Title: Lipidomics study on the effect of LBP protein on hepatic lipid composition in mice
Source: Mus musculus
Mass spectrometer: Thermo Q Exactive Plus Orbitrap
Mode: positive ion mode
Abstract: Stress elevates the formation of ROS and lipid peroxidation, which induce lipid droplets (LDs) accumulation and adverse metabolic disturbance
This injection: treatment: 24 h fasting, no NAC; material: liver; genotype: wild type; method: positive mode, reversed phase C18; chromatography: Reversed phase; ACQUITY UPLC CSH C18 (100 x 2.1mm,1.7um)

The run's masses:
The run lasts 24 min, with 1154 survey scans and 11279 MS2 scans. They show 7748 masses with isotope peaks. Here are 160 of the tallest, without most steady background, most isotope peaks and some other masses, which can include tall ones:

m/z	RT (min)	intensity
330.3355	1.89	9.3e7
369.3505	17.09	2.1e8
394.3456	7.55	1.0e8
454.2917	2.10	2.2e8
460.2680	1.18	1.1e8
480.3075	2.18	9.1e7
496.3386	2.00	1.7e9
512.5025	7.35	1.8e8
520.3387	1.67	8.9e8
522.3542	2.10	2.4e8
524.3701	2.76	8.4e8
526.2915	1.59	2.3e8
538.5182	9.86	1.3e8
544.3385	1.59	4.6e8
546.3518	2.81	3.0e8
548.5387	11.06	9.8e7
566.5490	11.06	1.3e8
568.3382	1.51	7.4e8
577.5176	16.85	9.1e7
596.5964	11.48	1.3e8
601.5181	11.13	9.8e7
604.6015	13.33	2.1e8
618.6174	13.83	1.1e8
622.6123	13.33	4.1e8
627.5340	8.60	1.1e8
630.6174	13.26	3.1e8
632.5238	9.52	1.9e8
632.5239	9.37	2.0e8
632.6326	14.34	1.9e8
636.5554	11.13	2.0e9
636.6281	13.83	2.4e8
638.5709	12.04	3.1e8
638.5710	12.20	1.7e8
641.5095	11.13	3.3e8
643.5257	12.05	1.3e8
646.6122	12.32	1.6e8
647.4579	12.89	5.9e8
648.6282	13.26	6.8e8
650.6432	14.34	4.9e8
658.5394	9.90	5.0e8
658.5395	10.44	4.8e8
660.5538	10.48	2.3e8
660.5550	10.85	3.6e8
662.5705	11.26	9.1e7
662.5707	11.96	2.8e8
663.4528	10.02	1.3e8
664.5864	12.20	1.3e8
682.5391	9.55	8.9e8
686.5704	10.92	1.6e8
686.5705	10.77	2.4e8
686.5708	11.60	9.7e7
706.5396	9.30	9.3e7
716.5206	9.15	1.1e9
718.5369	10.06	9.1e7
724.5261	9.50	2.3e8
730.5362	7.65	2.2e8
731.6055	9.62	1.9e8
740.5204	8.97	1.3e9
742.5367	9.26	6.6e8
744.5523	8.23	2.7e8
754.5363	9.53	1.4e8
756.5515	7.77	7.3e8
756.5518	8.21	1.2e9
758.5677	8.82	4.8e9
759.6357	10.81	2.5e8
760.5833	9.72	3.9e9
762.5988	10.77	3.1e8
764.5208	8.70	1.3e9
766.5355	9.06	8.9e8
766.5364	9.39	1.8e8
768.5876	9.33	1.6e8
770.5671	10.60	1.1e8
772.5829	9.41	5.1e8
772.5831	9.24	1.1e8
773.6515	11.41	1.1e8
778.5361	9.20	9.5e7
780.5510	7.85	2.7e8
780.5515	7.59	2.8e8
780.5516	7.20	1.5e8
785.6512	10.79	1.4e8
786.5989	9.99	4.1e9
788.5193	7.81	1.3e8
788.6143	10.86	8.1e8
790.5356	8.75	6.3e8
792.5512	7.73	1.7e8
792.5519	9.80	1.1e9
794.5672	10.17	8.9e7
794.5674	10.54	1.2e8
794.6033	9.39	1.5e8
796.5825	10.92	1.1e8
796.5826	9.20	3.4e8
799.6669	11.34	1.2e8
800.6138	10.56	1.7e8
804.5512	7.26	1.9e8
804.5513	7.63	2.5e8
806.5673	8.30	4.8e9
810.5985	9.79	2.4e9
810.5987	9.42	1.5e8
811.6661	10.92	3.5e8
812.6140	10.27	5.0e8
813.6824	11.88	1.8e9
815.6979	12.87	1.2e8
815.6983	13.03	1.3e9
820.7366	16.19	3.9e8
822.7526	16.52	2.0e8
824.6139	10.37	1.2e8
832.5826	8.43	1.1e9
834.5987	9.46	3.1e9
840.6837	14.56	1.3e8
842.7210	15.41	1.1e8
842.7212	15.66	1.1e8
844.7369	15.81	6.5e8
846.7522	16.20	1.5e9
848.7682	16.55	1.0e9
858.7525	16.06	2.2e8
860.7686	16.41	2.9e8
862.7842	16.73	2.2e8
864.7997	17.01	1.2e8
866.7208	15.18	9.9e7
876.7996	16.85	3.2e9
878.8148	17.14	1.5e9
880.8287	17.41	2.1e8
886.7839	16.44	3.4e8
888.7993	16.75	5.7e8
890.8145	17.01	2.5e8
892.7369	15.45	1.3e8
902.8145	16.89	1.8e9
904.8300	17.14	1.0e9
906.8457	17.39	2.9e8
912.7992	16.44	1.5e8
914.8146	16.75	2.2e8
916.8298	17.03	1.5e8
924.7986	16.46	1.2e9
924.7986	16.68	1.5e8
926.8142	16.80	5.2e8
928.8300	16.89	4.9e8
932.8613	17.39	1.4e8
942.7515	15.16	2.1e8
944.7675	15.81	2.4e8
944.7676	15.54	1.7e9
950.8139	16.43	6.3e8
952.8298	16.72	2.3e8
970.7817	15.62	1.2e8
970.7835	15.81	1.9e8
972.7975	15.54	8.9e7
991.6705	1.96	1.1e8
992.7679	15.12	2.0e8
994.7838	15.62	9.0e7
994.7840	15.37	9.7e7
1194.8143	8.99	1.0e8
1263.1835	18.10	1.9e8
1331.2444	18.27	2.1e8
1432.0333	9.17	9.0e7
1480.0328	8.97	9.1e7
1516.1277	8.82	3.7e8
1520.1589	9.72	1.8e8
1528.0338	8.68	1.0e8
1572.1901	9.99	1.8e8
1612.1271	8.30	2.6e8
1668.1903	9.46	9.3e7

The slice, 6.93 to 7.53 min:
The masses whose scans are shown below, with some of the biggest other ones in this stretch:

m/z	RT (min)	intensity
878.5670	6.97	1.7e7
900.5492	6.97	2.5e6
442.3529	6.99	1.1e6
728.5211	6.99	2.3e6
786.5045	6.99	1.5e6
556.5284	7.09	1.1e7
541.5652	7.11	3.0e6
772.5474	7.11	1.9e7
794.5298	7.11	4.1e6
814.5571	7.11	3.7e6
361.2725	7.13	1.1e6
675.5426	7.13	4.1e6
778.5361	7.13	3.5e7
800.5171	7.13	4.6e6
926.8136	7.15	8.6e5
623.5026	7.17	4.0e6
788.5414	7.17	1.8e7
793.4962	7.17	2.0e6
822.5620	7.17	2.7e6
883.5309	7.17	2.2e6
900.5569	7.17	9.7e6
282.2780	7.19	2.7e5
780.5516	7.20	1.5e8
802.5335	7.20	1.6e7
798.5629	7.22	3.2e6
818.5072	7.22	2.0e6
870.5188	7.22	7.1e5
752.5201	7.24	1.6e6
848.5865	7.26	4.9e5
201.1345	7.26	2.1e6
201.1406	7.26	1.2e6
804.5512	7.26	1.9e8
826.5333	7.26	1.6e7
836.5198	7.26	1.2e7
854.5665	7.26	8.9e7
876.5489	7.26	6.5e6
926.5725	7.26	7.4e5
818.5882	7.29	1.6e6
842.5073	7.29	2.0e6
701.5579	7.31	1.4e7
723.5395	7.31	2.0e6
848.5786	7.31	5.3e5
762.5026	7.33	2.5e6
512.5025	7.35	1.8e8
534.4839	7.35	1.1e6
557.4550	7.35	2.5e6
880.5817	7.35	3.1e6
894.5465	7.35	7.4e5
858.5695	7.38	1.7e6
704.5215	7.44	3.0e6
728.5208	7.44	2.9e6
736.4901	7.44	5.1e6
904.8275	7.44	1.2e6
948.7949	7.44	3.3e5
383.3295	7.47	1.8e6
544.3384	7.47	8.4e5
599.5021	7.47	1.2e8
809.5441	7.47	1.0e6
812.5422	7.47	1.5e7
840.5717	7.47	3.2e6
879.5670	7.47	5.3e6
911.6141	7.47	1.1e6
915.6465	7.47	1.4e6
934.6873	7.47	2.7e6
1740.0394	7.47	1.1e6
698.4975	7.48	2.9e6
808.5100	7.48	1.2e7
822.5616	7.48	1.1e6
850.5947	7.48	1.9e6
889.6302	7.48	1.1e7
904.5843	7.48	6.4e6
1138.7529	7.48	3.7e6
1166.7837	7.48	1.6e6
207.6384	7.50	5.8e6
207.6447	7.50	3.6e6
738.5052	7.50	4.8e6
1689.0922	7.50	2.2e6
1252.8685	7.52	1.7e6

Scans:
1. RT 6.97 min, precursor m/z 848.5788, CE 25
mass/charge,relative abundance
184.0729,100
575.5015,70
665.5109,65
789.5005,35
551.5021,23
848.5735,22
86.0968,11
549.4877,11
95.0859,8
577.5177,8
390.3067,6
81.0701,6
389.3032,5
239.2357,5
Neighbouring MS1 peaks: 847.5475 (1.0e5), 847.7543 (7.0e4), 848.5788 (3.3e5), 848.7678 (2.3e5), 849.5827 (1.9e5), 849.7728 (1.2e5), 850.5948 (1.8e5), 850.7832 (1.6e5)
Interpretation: Tentatively the lipid PC 40:7;O (C48H82NO9P, [M+H]+). This spectrum alone may not be enough to confirm it.

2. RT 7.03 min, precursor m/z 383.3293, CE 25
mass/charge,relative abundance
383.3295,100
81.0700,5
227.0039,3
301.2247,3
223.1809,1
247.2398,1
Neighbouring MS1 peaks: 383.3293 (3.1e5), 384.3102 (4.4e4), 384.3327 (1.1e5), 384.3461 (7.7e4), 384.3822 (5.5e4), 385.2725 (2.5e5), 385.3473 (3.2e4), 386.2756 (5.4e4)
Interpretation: The ion is C27H43O+. This scan alone may not settle the call.

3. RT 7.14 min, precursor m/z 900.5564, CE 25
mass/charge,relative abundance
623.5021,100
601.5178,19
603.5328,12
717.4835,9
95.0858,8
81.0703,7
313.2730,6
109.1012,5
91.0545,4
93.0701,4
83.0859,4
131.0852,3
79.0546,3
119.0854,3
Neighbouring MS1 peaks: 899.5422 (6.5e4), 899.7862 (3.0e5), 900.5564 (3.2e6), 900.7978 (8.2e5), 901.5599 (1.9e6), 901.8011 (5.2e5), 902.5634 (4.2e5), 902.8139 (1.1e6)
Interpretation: Assigned ions: 603.5328 C39H71O4+, 601.5178 C39H69O4+, 313.2730 C19H37O3+, 109.1012 C8H13+, 95.0858 C7H11+, 81.0703 C6H9+. phosphatidylinositol; PI 38:6; C47H79O13P; [M+NH4]+.

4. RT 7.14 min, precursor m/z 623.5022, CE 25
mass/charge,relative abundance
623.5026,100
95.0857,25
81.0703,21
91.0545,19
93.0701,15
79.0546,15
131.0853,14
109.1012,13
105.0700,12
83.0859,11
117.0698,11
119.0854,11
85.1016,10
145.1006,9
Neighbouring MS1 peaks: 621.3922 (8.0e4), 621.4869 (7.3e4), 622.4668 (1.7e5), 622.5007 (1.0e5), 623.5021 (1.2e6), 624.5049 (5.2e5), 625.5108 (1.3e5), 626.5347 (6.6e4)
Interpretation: Assigned ions: 131.0853 C10H11+, 95.0857 C7H11+, 93.0701 C7H9+, 91.0545 C7H7+, 81.0703 C6H9+, 79.0546 C6H7+. C41H67O4+; most likely C41H68O5 as [M+H-H2O]+. No structure assigned.

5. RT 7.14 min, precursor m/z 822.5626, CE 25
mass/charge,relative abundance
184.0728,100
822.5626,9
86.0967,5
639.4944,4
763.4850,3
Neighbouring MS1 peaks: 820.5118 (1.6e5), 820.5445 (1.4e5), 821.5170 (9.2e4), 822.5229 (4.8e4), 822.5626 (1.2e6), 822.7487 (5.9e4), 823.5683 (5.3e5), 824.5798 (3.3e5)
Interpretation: C46H81NO9P+; most likely C46H80NO9P as [M+H]+. No structure assigned.

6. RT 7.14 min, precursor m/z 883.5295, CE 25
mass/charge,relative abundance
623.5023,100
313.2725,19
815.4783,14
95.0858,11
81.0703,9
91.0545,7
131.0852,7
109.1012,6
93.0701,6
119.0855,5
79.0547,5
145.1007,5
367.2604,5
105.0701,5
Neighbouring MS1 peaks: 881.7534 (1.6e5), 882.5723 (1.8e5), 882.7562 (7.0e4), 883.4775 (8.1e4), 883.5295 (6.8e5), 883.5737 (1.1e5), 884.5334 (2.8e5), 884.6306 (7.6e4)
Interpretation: Elutes with scan 3, and the two masses fit one molecule, C47H79O13P, as [M+NH4]+ there and [M+H]+ here. [M+H]+ of PI 38:6, C47H79O13P.

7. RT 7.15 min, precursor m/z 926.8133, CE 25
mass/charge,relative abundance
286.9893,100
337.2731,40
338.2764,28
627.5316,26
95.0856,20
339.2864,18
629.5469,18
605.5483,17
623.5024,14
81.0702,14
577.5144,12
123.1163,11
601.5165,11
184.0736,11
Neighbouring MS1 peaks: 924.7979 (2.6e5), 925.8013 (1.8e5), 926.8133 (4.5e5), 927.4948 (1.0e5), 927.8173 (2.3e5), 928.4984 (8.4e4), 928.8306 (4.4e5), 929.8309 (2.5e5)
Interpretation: [M+NH4]+ of TG 56:5, C59H104O6 (rule-based lipid annotation).

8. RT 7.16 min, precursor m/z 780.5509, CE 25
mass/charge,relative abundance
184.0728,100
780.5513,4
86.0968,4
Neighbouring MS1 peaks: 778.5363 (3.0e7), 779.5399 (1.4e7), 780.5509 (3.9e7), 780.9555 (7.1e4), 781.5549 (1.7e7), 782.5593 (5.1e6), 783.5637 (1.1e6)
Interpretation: Tentative composition C42H80NNaO8P+. Likely class: Glycerophospholipids. This ion alone may not settle the call.

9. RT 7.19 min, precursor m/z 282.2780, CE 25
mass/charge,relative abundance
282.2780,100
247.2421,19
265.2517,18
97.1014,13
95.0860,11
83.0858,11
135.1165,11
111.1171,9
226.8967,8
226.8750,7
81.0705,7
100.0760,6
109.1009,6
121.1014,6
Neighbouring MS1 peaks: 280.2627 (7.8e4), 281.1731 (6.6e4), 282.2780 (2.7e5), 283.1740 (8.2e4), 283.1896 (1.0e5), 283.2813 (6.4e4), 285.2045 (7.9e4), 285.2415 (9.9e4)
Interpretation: Neutral losses: NH3 to 265.2517, H2O + NH3 to 247.2421. Assigned ions: 247.2421 C18H31+, 97.1014 C7H13+. Tentatively the lipid FA 18:1 amide (C18H35NO, [M+H]+).

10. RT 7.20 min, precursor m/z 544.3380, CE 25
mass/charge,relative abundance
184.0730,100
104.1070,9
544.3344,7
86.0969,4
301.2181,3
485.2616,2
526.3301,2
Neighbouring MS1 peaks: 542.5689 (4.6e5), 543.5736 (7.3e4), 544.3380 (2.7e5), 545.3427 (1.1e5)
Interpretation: LPC 20:4, C28H50NO7P, [M+H]+; lysophosphatidylcholine by its class-specific fragments.

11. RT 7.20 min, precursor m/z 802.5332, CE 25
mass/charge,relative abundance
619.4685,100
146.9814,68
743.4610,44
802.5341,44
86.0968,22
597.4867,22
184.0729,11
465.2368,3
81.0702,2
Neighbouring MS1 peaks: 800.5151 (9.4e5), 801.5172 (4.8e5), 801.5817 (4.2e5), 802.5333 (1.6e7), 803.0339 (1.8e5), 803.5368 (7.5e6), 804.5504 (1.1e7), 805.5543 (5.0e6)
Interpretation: The ion is C44H78NNaO8P+.

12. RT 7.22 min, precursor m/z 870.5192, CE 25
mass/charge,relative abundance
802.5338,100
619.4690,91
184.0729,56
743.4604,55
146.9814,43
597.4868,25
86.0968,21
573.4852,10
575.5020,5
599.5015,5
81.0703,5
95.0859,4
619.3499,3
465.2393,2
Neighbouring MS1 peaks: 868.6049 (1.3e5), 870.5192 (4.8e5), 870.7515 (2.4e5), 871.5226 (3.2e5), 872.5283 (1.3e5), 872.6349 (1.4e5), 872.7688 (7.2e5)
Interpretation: Small ions: 86.0968 C5H12N+, 81.0703 C6H9+.

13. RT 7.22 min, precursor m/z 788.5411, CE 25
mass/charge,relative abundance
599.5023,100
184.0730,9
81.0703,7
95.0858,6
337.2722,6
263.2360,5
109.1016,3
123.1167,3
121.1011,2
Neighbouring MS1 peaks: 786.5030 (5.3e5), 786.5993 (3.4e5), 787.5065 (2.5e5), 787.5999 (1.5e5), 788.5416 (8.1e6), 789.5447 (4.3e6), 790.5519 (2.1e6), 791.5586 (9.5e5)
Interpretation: Assigned ions: 599.5023 C39H67O4+, 95.0858 C7H11+, 81.0703 C6H9+. Level 3: PG 36:4 | C42H75O10P | [M+NH4]+. Sum composition; the individual chains are not resolved.

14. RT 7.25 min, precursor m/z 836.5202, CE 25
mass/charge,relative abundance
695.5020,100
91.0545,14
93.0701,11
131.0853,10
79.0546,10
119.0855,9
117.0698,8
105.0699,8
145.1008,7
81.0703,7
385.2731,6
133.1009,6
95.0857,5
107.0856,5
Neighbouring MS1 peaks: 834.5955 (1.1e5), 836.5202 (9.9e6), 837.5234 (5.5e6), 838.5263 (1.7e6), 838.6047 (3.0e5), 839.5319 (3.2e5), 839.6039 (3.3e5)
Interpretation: Fragments are those of a phosphatidylethanolamine. Mass fits PE 44:12, C49H74NO8P, as [M+H]+.

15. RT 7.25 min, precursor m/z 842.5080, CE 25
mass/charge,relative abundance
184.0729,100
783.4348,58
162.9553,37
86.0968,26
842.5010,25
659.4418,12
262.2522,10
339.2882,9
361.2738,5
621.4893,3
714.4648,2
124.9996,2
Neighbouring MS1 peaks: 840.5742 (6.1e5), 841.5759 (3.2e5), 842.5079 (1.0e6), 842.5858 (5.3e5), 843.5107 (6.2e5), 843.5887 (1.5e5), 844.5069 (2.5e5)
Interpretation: [M+K]+ of PC 38:7, C46H78NO8P. This ion alone may not settle the call.

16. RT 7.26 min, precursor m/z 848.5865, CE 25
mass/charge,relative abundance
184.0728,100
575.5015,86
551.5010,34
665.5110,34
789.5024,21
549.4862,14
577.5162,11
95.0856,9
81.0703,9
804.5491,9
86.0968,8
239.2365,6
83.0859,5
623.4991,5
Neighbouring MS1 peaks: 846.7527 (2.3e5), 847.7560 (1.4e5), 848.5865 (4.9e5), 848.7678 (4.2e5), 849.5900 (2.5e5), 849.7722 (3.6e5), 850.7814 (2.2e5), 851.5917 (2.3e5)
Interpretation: Small ions: 95.0856 C7H11+, 86.0968 C5H12N+, 83.0859 C6H11+, 81.0703 C6H9+.

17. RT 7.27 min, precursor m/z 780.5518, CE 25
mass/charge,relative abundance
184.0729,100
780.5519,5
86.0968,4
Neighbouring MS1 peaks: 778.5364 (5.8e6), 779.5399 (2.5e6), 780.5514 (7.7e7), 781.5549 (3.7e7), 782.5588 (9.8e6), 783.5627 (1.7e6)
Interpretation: Comes out with scan 11, and together they fit one molecule, C44H78NO8P, as [M+Na]+ there and [M+H]+ here. From this scan alone: Tentative composition C42H80NNaO8P+. Likely class: Glycerophospholipids. This ion alone may not settle the call.

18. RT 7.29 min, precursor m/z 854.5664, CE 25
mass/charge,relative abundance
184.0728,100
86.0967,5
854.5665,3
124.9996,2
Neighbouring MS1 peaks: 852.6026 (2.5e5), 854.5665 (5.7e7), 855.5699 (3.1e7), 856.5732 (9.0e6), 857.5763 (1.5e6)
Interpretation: Peaks explained: 184.0728 C5H15NO4P+, 86.0967 C5H12N+. [M+H]+ of PC 42:10, C50H80NO8P.

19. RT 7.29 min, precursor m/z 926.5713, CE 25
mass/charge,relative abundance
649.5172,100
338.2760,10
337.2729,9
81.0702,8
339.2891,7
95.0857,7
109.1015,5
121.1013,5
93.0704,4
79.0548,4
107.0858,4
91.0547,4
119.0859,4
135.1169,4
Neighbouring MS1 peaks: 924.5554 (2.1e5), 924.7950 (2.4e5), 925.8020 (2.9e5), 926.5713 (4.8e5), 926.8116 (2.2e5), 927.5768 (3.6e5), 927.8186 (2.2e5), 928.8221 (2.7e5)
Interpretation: Level 3: PI 40:7 | C49H81O13P | [M+NH4]+.

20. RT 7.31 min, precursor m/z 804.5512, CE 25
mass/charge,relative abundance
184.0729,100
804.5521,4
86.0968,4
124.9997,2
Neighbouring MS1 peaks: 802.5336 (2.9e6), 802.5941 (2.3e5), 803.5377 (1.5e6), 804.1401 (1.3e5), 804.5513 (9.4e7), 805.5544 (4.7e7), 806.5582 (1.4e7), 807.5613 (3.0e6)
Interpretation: Elutes with scan 15, and together they fit one molecule, C46H78NO8P, as [M+K]+ there and [M+H]+ here. The ion is then C46H79NO8P+.

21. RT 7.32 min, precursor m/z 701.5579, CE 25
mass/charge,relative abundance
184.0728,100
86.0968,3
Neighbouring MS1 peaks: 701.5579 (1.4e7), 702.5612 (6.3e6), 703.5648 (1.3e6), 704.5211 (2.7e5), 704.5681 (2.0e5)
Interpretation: C39H78N2O6P+; most likely C39H77N2O6P as [M+H]+. No structure assigned. Likely class: Sphingolipids.

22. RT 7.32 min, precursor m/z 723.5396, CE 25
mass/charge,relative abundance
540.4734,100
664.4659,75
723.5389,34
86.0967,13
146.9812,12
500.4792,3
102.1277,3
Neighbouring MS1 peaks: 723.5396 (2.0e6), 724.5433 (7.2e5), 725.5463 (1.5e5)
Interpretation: Comes out with scan 21, and together they fit one molecule, C39H77N2O6P, as [M+H]+ there and [M+Na]+ here. Assigned ions: 664.4659 C36H68NNaO6P+, 540.4734 C34H63NNaO2+, 86.0967 C5H12N+. [M+Na]+ of SM 34:2;O2, C39H77N2O6P.

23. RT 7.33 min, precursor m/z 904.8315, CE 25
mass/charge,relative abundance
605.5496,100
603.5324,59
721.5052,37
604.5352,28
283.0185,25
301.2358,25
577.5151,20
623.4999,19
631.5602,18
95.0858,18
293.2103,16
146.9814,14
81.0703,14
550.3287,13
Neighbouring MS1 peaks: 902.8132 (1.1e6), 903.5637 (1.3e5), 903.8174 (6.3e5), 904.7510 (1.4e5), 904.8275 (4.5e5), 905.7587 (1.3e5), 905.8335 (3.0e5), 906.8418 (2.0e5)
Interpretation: Fragments: 605.5496 C39H73O4+, 293.2103 C18H29O3+, 95.0858 C7H11+, 81.0703 C6H9+. The ion is C57H110NO6+.

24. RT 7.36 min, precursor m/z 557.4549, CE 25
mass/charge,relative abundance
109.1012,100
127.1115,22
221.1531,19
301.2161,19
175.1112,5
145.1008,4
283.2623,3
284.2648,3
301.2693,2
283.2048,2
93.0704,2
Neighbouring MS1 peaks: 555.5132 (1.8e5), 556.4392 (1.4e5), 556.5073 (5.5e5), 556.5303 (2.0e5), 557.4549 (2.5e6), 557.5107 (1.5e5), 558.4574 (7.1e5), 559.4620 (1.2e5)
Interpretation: Fragment formulas: 221.1531 C14H21O2+, 127.1115 C8H15O+, 109.1012 C8H13+. The ion is C36H61O4+.

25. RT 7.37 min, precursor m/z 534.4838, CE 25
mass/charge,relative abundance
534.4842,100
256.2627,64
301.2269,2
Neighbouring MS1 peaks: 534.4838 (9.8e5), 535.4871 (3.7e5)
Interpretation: The ion is C32H65NNaO3+. This ion alone may not settle the call.

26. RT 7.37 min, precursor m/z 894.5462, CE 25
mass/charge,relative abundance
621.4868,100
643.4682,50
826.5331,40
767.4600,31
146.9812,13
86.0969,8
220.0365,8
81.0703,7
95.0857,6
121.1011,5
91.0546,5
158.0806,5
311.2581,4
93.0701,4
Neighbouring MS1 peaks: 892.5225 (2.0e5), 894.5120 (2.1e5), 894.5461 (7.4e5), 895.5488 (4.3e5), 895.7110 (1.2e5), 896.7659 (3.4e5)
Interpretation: Small ions: 121.1011 C9H13+, 95.0857 C7H11+, 86.0969 C5H12N+, 81.0703 C6H9+.

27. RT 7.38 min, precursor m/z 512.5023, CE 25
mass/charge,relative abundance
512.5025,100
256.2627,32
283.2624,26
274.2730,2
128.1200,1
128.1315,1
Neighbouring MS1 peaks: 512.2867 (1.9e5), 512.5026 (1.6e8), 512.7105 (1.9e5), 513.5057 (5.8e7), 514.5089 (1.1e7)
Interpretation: The ion is C32H66NO3+.

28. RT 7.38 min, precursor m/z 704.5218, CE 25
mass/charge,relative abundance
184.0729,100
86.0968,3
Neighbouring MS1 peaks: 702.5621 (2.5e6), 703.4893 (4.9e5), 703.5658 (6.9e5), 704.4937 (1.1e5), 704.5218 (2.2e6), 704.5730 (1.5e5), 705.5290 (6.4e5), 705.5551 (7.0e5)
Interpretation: C38H75NO8P+; most likely C38H74NO8P as [M+H]+. No structure assigned. Likely class: Glycerophospholipids.

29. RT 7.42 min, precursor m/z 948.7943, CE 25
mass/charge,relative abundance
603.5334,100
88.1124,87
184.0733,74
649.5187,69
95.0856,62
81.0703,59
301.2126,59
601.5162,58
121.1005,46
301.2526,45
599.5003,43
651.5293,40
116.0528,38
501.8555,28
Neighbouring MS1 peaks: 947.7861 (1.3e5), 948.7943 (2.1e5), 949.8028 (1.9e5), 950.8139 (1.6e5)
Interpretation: Small ions: 95.0856 C7H11+, 88.1124 C5H14N+, 81.0703 C6H9+.

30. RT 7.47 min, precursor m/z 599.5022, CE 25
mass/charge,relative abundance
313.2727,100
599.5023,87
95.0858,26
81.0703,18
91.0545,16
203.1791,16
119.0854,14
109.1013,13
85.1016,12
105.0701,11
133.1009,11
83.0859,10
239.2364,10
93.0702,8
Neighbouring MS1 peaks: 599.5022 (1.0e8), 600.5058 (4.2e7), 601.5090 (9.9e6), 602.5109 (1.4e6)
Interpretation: Assigned ions: 313.2727 C19H37O3+, 203.1791 C15H23+, 119.0854 C9H11+, 95.0858 C7H11+, 91.0545 C7H7+, 81.0703 C6H9+. Tentative composition C39H67O4+. Likely class: Glycerolipids.

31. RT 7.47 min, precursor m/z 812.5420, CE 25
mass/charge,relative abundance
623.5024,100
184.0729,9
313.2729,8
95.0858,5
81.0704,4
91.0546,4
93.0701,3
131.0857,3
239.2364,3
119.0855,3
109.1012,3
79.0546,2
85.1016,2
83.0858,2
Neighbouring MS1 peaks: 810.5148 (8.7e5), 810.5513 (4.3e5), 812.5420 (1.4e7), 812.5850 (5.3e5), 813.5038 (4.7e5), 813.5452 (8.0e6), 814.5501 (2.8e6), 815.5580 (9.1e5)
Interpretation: Fragments are those of a phosphatidylglycerol (or its isomer BMP). Mass fits PG 38:6, C44H75O10P, as [M+NH4]+.

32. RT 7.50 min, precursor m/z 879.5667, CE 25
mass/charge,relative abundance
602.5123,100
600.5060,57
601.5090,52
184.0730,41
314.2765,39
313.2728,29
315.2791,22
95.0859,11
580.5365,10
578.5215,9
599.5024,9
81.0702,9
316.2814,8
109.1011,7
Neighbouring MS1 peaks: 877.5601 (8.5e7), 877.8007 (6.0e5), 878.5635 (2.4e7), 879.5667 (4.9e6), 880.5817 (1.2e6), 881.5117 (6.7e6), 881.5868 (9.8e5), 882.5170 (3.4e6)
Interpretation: Tentative composition C52H81NO8P+. What was isolated is the M+1 isotope of that ion.

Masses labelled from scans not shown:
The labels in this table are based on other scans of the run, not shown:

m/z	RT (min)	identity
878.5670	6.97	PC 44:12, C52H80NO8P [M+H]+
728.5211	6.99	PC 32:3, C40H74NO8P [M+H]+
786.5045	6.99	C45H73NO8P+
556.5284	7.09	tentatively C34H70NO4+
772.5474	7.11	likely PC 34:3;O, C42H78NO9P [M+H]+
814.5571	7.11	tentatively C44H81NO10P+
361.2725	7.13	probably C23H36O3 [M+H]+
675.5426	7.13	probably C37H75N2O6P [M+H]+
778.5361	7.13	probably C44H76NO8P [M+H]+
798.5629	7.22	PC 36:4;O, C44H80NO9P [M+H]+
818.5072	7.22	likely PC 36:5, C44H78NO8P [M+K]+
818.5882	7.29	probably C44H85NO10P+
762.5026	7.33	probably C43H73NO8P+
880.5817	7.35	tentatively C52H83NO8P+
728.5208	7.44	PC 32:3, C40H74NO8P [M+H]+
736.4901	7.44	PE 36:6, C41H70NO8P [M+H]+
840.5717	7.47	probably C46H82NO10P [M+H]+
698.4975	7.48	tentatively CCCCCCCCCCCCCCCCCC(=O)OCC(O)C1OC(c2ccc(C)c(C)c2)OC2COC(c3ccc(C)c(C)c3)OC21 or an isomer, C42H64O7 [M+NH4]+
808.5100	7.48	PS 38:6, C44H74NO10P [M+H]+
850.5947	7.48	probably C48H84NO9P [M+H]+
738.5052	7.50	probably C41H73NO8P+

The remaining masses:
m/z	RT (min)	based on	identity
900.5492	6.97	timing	probably [M+Na]+ of the molecule that gives 878.5670 (PC 44:12)
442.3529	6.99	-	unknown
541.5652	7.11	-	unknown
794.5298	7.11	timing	probably [M+Na]+ of the molecule that gives 772.5474 (likely PC 34:3;O)
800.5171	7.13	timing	probably [M+Na]+ of the molecule that gives 778.5361 (C44H76NO8P)
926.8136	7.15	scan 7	TG 56:5, C59H104O6 [M+NH4]+
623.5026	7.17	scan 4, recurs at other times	probably C41H68O5 [M+H-H2O]+ (perhaps background, or a peak's tail)
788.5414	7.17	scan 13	PG 36:4 or its isomer BMP, C42H75O10P [M+NH4]+
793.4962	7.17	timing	probably [M+Na]+ of the molecule that gives 788.5414 (PG 36:4 or its isomer BMP)
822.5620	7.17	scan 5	probably C46H80NO9P [M+H]+
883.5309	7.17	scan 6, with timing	probably [M+H]+ of the molecule that gives 900.5569 (PI 38:6)
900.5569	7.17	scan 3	PI 38:6, C47H79O13P [M+NH4]+
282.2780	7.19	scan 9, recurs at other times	tentatively FA 18:1 amide, C18H35NO [M+H]+, usually a lab contaminant (perhaps background, or a peak's tail)
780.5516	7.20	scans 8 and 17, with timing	tentatively C42H80NNaO8P+, though it may just be [M+H]+ of the molecule that gives 818.5072 (likely PC 36:5)
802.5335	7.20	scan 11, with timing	probably [M+Na]+ of the molecule that gives 818.5072 (likely PC 36:5)
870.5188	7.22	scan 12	unknown
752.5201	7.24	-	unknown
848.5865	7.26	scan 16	unknown
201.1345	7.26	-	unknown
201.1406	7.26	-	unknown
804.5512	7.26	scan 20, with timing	probably [M+H]+ of the molecule that gives 842.5073 (likely PC 38:7)
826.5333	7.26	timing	probably [M+Na]+ of the molecule that gives 842.5073 (likely PC 38:7)
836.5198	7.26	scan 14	PE 44:12, C49H74NO8P [M+H]+
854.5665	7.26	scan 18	PC 42:10, C50H80NO8P [M+H]+
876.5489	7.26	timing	probably [M+Na]+ of the molecule that gives 854.5665 (PC 42:10)
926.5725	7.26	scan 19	PI 40:7, C49H81O13P [M+NH4]+
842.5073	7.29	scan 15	likely PC 38:7, C46H78NO8P [M+K]+
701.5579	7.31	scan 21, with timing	probably [M+H]+ of the molecule that gives 723.5395 (SM 34:2;O2)
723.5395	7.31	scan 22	SM 34:2;O2, C39H77N2O6P [M+Na]+
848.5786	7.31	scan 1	tentatively PC 40:7;O, C48H82NO9P [M+H]+
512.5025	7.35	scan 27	C32H66NO3+
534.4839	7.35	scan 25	probably C32H65NNaO3+
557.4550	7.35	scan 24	C36H61O4+
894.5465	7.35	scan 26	unknown
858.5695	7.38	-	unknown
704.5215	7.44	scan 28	probably C38H74NO8P [M+H]+
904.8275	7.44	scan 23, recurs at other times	probably C57H110NO6+ (perhaps background, or a peak's tail)
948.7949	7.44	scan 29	unknown
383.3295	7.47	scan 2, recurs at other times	probably C27H43O+ (perhaps background, or a peak's tail)
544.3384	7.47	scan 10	LPC 20:4, C28H50NO7P [M+H]+
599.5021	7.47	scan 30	tentatively C39H67O4+
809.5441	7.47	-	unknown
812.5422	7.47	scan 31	PG 38:6 or its isomer BMP, C44H75O10P [M+NH4]+
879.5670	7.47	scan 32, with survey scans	probably an isotope peak of 876.5568
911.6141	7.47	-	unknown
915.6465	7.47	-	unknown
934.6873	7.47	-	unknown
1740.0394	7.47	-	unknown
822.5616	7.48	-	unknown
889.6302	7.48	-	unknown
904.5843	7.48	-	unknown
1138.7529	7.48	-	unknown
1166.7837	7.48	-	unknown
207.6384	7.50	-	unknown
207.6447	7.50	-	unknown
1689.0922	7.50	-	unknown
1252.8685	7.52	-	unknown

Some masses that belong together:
- At 6.97 min, 2 masses probably come from one molecule, PC 44:12 (C52H80NO8P): 878.5670 [M+H]+ and 900.5492 [M+Na]+.
- At 7.11 min, 2 masses probably come from one molecule, likely PC 34:3;O (C42H78NO9P): 772.5474 [M+H]+ and 794.5298 [M+Na]+.
- At 7.13 min, 2 masses probably come from one molecule, C44H76NO8P: 778.5361 [M+H]+ and 800.5171 [M+Na]+.
- At 7.17 min, 2 masses probably come from one molecule, PG 36:4 or its isomer BMP (C42H75O10P): 788.5414 [M+NH4]+ and 793.4962 [M+Na]+.
- At 7.17 min, 2 masses probably come from one molecule, PI 38:6 (C47H79O13P): 900.5569 [M+NH4]+ and 883.5309 [M+H]+.
- At 7.22 min, 2 masses probably come from one molecule, likely PC 36:5 (C44H78NO8P): 818.5072 [M+K]+ and 802.5335 [M+Na]+.
- At 7.26 min, 2 masses probably come from one molecule, PC 42:10 (C50H80NO8P): 854.5665 [M+H]+ and 876.5489 [M+Na]+.
- At 7.29 min, 3 masses probably come from one molecule, likely PC 38:7 (C46H78NO8P): 842.5073 [M+K]+, 804.5512 [M+H]+ and 826.5333 [M+Na]+.
- At 7.31 min, 2 masses probably come from one molecule, SM 34:2;O2 (C39H77N2O6P): 723.5395 [M+Na]+ and 701.5579 [M+H]+.